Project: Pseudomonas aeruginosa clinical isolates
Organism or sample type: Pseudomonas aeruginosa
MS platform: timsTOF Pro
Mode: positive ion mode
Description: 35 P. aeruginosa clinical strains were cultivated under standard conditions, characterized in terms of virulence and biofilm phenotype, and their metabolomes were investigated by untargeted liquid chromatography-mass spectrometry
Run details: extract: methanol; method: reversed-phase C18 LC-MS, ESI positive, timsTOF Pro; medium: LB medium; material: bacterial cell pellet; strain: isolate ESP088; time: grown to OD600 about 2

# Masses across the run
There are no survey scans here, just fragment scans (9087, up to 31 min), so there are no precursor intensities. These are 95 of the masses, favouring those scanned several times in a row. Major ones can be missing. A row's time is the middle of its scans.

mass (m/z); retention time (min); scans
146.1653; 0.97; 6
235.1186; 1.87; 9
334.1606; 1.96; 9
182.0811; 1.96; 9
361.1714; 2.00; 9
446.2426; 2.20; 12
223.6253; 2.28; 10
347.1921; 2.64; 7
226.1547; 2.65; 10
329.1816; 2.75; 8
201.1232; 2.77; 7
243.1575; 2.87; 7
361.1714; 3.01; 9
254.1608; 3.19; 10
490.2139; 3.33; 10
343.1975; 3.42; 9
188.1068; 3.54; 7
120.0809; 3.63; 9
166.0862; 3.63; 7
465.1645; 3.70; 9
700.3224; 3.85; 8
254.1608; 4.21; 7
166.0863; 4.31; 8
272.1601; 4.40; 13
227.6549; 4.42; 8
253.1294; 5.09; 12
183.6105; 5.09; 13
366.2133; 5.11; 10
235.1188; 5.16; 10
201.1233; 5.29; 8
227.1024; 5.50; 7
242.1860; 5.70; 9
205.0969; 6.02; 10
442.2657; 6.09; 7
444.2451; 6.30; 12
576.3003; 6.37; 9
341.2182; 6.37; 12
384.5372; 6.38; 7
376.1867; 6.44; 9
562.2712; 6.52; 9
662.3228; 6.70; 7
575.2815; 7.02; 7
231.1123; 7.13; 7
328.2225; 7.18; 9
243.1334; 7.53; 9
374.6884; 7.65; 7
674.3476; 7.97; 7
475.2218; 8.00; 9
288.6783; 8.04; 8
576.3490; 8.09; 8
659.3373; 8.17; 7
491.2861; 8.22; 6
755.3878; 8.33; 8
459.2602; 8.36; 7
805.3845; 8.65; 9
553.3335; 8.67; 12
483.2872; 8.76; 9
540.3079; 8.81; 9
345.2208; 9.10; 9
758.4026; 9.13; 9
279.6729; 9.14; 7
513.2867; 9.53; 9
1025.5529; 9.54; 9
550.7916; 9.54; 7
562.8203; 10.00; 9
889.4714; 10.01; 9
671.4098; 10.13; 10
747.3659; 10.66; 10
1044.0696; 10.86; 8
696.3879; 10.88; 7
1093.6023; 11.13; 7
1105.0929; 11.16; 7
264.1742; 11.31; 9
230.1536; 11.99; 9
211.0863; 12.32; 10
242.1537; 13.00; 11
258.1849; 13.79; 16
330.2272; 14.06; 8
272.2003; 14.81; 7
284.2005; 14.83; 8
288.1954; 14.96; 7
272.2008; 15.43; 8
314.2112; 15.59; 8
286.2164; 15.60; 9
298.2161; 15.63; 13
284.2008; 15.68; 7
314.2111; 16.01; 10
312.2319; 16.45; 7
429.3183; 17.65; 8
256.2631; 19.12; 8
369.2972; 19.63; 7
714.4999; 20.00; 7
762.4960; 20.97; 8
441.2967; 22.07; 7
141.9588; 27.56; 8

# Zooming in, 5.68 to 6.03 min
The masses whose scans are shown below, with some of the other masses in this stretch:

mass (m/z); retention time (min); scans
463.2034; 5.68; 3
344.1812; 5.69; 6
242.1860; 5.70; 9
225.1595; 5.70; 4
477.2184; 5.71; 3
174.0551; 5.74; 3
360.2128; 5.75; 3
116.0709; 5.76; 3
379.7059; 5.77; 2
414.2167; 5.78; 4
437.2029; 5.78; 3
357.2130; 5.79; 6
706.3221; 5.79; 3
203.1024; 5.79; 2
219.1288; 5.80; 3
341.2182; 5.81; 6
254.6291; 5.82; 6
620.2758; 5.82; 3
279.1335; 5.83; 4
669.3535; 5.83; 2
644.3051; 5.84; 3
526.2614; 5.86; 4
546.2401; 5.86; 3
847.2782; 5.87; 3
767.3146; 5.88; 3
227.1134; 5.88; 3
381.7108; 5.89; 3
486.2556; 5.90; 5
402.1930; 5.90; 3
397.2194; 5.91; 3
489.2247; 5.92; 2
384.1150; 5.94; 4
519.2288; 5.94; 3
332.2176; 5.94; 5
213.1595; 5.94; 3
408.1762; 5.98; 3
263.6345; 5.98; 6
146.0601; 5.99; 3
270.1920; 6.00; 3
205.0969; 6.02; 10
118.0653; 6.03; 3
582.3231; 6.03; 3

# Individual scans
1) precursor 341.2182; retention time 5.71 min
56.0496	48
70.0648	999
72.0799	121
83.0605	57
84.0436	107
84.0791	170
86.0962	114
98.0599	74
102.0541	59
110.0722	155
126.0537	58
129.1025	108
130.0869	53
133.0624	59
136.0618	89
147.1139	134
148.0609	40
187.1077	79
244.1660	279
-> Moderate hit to prolylprolyllysine, NCCCCC(NC(=O)C1CCCN1C(=O)C1CCCN1)C(=O)O; C16H28N4O4 as [M+H]+. The formula is firmer than the structure.
Peak formulas, by exact mass: 70.0648 C4H8N+; 72.0799 C4H10N+; 84.0436 C4H6NO+; 86.0962 C5H12N+; 98.0599 C5H8NO+; 110.0722 C5H8N3+; 129.1025 C6H13N2O+; 130.0869 C6H12NO2+; 244.1660 C11H22N3O3+ loss of C5H7NO

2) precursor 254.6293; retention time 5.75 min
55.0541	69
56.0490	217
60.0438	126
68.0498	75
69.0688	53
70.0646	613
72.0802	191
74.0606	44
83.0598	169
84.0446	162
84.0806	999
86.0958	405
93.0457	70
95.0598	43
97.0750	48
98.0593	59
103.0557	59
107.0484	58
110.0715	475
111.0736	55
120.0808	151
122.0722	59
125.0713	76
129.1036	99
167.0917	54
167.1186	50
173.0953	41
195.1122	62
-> No annotation.

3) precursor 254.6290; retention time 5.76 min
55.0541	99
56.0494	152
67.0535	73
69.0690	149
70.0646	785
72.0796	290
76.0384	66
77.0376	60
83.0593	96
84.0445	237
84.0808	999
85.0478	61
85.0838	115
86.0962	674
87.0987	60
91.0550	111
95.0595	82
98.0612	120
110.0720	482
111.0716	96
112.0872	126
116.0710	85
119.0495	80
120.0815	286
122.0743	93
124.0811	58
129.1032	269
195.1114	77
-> Not annotated.

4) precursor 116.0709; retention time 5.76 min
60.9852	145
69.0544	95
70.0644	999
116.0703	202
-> Ion formula C5H10NO2+; adduct and structure open. May be an in-source fragment.
Peak formulas, by exact mass: 70.0644 C4H8N+ loss of CH2O2; 116.0703 precursor

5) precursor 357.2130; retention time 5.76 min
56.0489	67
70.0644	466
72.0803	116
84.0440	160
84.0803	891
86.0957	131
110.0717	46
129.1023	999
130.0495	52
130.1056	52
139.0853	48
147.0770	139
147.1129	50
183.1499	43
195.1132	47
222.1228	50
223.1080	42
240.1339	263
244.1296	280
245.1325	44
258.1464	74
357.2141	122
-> Ion formula C16H29N4O5+; adduct and structure open.
Peak formulas, by exact mass: 56.0489 C3H6N+; 70.0644 C4H8N+; 72.0803 C4H10N+; 84.0440 C4H6NO+; 84.0803 C5H10N+; 86.0957 C5H12N+; 110.0717 C5H8N3+; 129.1023 C6H13N2O+; 130.0495 C5H8NO3+; 147.0770 C5H11N2O3+; 147.1129 C6H15N2O2+; 183.1499 C10H19N2O+; 195.1132 C10H15N2O2+; 222.1228 C11H16N3O2+; 223.1080 C11H15N2O3+; 240.1339 C11H18N3O3+; 244.1296 C10H18N3O4+; 357.2141 precursor

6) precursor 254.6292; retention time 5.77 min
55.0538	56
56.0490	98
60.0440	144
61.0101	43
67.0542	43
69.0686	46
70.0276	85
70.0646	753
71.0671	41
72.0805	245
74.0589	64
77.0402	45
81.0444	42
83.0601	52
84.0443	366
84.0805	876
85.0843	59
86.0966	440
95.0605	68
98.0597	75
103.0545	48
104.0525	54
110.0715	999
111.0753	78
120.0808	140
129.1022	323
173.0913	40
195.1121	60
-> Unknown.

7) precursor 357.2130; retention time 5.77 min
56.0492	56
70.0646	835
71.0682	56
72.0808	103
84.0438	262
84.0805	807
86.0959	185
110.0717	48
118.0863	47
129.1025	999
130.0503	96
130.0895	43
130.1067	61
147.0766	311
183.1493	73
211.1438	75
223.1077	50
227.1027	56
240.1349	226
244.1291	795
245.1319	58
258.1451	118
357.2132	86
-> Ion formula C16H29N4O5+; adduct and structure open.
Peak formulas, by exact mass: 56.0492 C3H6N+; 70.0646 C4H8N+; 72.0808 C4H10N+; 84.0438 C4H6NO+; 84.0805 C5H10N+; 86.0959 C5H12N+; 110.0717 C5H8N3+; 118.0863 C5H12NO2+; 129.1025 C6H13N2O+; 130.0503 C5H8NO3+; 147.0766 C5H11N2O3+; 183.1493 C10H19N2O+; 211.1438 C11H19N2O2+; 223.1077 C11H15N2O3+; 227.1027 C10H15N2O4+; 240.1349 C11H18N3O3+; 244.1291 C10H18N3O4+; 258.1451 C11H20N3O4+ loss of C5H9NO; 357.2132 precursor

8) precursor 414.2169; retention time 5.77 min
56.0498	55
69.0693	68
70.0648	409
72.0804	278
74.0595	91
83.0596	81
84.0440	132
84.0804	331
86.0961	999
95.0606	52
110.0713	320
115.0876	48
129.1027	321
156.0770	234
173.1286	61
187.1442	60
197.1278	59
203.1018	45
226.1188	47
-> Candidate ion formulas, none certain: C26H28N3O2+ 0.59. The first would be C26H27N3O2 as [M+H]+. If C26H28N3O2+: peaks explained: 197.1278 C10H17N2O2+, 187.1442 C9H19N2O2+, 173.1286 C8H17N2O2+, 156.0770 C6H10N3O2+, 129.1027 C6H13N2O+, 115.0876 C5H11N2O+, 110.0713 C5H8N3+, 95.0606 C5H7N2+, 86.0961 C5H12N+, 84.0804 C5H10N+, 84.0440 C4H6NO+, 83.0596 C4H7N2+, 74.0595 C3H8NO+, 72.0804 C4H10N+, 70.0648 C4H8N+, 69.0693 C5H9+, 56.0498 C3H6N+.

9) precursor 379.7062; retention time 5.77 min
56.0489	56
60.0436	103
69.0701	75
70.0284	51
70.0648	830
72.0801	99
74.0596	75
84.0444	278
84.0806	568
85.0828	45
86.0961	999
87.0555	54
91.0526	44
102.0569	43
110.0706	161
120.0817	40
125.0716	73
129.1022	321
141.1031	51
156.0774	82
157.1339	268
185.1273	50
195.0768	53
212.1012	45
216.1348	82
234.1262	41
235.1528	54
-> Small ions: 157.1339 C8H17N2O+, 129.1022 C6H13N2O+, 125.0716 C6H9N2O+, 110.0706 C5H8N3+, 87.0555 C3H7N2O+, 86.0961 C5H12N+, 84.0806 C5H10N+, 84.0444 C4H6NO+, 74.0596 C3H8NO+, 72.0801 C4H10N+, 70.0648 C4H8N+, 70.0284 C3H4NO+, 69.0701 C5H9+, 56.0489 C3H6N+. Often a marker: 110.0706 (histidine immonium), 86.0961 (leucine or isoleucine immonium), 84.0806 (lysine or pipecolate immonium); isomers are possible.

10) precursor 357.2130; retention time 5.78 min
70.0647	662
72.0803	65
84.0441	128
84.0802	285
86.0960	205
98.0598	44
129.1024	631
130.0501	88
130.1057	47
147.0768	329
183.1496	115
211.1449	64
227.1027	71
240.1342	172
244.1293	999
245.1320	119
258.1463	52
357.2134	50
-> C16H29N4O5+; most likely C16H28N4O5 as [M+H]+. No structure assigned.
Chance of each structure for C16H28N4O5 [M+H]+: Leu-Pro-Gln, CC(C)CC(N)C(=O)N1CCCC1C(=O)NC(CCC(N)=O)C(=O)O: 0.15; Ile-Pro-Gln, CCC(C)C(N)C(=O)N1CCCC1C(=O)NC(CCC(N)=O)C(=O)O: 0.12; other: 0.73
Peak formulas, by exact mass: 70.0647 C4H8N+; 72.0803 C4H10N+; 84.0441 C4H6NO+; 84.0802 C5H10N+; 86.0960 C5H12N+; 98.0598 C5H8NO+; 129.1024 C6H13N2O+; 130.0501 C5H8NO3+; 147.0768 C5H11N2O3+; 183.1496 C10H19N2O+; 211.1449 C11H19N2O2+; 227.1027 C10H15N2O4+; 240.1342 C11H18N3O3+; 244.1293 C10H18N3O4+; 357.2134 precursor

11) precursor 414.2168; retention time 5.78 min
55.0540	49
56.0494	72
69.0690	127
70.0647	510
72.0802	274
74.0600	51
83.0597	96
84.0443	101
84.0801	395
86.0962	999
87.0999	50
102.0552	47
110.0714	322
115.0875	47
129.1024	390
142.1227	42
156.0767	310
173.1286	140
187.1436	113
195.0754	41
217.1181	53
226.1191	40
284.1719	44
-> Candidate ion formulas, none certain: C26H28N3O2+ 0.56. The first would be C26H27N3O2 as [M+H]+. If C26H28N3O2+: fragments: 187.1436 C9H19N2O2+, 173.1286 C8H17N2O2+, 156.0767 C6H10N3O2+, 142.1227 C8H16NO+, 129.1024 C6H13N2O+, 115.0875 C5H11N2O+, 110.0714 C5H8N3+, 102.0552 C4H8NO2+, 86.0962 C5H12N+, 84.0801 C5H10N+, 84.0443 C4H6NO+, 83.0597 C4H7N2+, 74.0600 C3H8NO+, 72.0802 C4H10N+, 70.0647 C4H8N+, 69.0690 C5H9+, 56.0494 C3H6N+, 55.0540 C4H7+.

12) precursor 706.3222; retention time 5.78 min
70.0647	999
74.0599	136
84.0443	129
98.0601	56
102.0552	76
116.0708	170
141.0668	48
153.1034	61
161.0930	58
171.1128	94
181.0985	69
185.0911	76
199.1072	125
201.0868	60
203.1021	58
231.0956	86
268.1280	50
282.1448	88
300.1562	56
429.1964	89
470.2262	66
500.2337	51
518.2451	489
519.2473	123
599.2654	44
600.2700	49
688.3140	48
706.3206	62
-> Small ions: 116.0708 C5H10NO2+, 102.0552 C4H8NO2+, 98.0601 C5H8NO+, 84.0443 C4H6NO+, 74.0599 C3H8NO+, 70.0647 C4H8N+. Often a marker: 70.0647 (proline immonium); isomers are possible.

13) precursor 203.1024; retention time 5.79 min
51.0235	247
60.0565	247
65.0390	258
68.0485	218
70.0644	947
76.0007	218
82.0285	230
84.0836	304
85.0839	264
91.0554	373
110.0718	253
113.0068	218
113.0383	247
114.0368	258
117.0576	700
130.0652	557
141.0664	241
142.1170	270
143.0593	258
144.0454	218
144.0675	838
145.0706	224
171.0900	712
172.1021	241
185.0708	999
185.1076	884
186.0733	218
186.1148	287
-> Tentative composition C8H15N2O4+. A better scan would help confirm this.

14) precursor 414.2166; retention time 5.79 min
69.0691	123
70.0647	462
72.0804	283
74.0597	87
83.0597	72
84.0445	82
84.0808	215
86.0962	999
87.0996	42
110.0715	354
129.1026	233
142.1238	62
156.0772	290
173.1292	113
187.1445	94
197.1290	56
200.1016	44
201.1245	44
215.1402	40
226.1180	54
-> Candidate ion formulas, none certain: C26H28N3O2+ 0.56. The first would be C26H27N3O2 as [M+H]+. If C26H28N3O2+: assigned product ions: 197.1290 C10H17N2O2+, 187.1445 C9H19N2O2+, 173.1292 C8H17N2O2+, 156.0772 C6H10N3O2+, 129.1026 C6H13N2O+, 110.0715 C5H8N3+, 86.0962 C5H12N+, 84.0808 C5H10N+, 84.0445 C4H6NO+, 83.0597 C4H7N2+, 74.0597 C3H8NO+, 72.0804 C4H10N+, 70.0647 C4H8N+, 69.0691 C5H9+.

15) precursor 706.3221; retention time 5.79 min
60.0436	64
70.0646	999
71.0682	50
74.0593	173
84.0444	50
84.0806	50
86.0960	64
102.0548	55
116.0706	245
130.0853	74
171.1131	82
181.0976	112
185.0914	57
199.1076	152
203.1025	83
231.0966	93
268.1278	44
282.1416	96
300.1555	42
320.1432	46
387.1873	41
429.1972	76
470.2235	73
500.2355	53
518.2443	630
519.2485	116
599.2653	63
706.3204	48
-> Candidate ion formulas, none certain: C40H44N5O7+ 0.15. Small ions: 171.1131 C8H15N2O2+, 116.0706 C5H10NO2+, 102.0548 C4H8NO2+, 86.0960 C5H12N+, 84.0806 C5H10N+, 74.0593 C3H8NO+, 70.0646 C4H8N+. Often a marker: 70.0646 (proline immonium); isomers are possible.

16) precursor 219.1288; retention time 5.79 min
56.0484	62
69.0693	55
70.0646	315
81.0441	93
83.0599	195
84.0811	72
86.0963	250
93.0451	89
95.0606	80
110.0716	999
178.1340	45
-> Small ions: 86.0963 C5H12N+, 84.0811 C5H10N+, 83.0599 C4H7N2+, 70.0646 C4H8N+. Often a marker: 86.0963 (leucine or isoleucine immonium), 70.0646 (proline immonium); isomers are possible.

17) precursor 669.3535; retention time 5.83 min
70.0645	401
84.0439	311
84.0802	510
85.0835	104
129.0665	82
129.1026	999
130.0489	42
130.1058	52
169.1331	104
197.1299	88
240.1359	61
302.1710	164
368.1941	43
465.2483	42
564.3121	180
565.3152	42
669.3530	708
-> Small ions: 129.1026 C6H13N2O+, 84.0802 C5H10N+, 84.0439 C4H6NO+, 70.0645 C4H8N+. Often a marker: 84.0802 (lysine or pipecolate immonium), 84.0439 (glutamate or glutamine fragment), 70.0645 (proline immonium); isomers are possible.

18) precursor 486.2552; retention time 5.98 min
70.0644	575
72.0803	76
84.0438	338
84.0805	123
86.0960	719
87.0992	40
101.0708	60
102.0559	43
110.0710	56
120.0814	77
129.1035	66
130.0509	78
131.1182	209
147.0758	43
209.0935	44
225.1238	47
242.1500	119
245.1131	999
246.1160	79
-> C21H36N5O8+; most likely C21H35N5O8 as [M+H]+. No structure assigned.
Peak formulas, by exact mass: 70.0644 C4H8N+; 72.0803 C4H10N+; 84.0438 C4H6NO+; 84.0805 C5H10N+; 86.0960 C5H12N+; 101.0708 C4H9N2O+; 102.0559 C4H8NO2+; 110.0710 C5H8N3+; 120.0814 C8H10N+; 130.0509 C5H8NO3+; 131.1182 C6H15N2O+; 147.0758 C5H11N2O3+; 225.1238 C11H17N2O3+; 242.1500 C11H20N3O3+; 245.1131 C10H17N2O5+

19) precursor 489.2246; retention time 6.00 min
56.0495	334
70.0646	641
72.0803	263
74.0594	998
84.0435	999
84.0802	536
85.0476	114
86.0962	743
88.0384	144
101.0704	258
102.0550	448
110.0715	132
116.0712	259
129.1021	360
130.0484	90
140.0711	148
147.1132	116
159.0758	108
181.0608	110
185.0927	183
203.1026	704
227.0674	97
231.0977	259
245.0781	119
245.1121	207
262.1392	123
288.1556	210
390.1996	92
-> Small ions: 159.0758 C6H11N2O3+, 147.1132 C6H15N2O2+, 140.0711 C7H10NO2+, 116.0712 C5H10NO2+, 110.0715 C5H8N3+, 102.0550 C4H8NO2+, 101.0704 C4H9N2O+, 86.0962 C5H12N+, 84.0802 C5H10N+, 74.0594 C3H8NO+, 72.0803 C4H10N+, 70.0646 C4H8N+, 56.0495 C3H6N+. Often a marker: 86.0962 (leucine or isoleucine immonium), 84.0802 (lysine or pipecolate immonium), 70.0646 (proline immonium); isomers are possible.

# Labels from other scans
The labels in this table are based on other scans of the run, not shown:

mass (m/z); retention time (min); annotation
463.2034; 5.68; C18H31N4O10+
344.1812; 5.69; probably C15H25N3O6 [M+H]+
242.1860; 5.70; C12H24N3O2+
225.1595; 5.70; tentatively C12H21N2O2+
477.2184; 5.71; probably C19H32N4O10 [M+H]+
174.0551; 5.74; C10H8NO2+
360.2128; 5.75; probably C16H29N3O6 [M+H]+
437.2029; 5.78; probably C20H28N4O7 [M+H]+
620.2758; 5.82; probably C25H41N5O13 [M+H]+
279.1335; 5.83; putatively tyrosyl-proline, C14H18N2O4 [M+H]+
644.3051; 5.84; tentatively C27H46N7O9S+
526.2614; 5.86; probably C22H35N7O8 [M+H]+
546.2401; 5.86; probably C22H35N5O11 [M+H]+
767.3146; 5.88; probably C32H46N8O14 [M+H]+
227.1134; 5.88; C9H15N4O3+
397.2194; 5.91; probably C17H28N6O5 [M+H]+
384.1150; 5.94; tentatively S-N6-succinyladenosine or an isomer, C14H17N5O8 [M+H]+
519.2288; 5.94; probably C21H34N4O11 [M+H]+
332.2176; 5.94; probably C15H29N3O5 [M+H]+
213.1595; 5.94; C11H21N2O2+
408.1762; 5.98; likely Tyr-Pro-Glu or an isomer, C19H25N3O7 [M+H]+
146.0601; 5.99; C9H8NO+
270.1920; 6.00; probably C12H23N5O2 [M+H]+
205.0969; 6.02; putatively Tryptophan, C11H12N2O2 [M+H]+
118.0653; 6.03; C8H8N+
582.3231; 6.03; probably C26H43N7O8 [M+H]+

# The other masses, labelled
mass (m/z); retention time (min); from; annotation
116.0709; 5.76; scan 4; C5H10NO2+
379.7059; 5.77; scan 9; unlabelled
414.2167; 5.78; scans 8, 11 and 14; unlabelled
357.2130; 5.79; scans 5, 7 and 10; probably C16H28N4O5 [M+H]+
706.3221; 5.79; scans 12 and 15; unlabelled
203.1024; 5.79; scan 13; tentatively C8H15N2O4+
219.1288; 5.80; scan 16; unlabelled
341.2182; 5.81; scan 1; tentatively prolylprolyllysine or an isomer, C16H28N4O4 [M+H]+
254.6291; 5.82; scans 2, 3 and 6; unlabelled
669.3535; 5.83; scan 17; unlabelled
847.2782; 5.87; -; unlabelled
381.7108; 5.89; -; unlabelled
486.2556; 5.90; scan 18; probably C21H35N5O8 [M+H]+
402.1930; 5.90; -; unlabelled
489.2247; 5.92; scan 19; unlabelled
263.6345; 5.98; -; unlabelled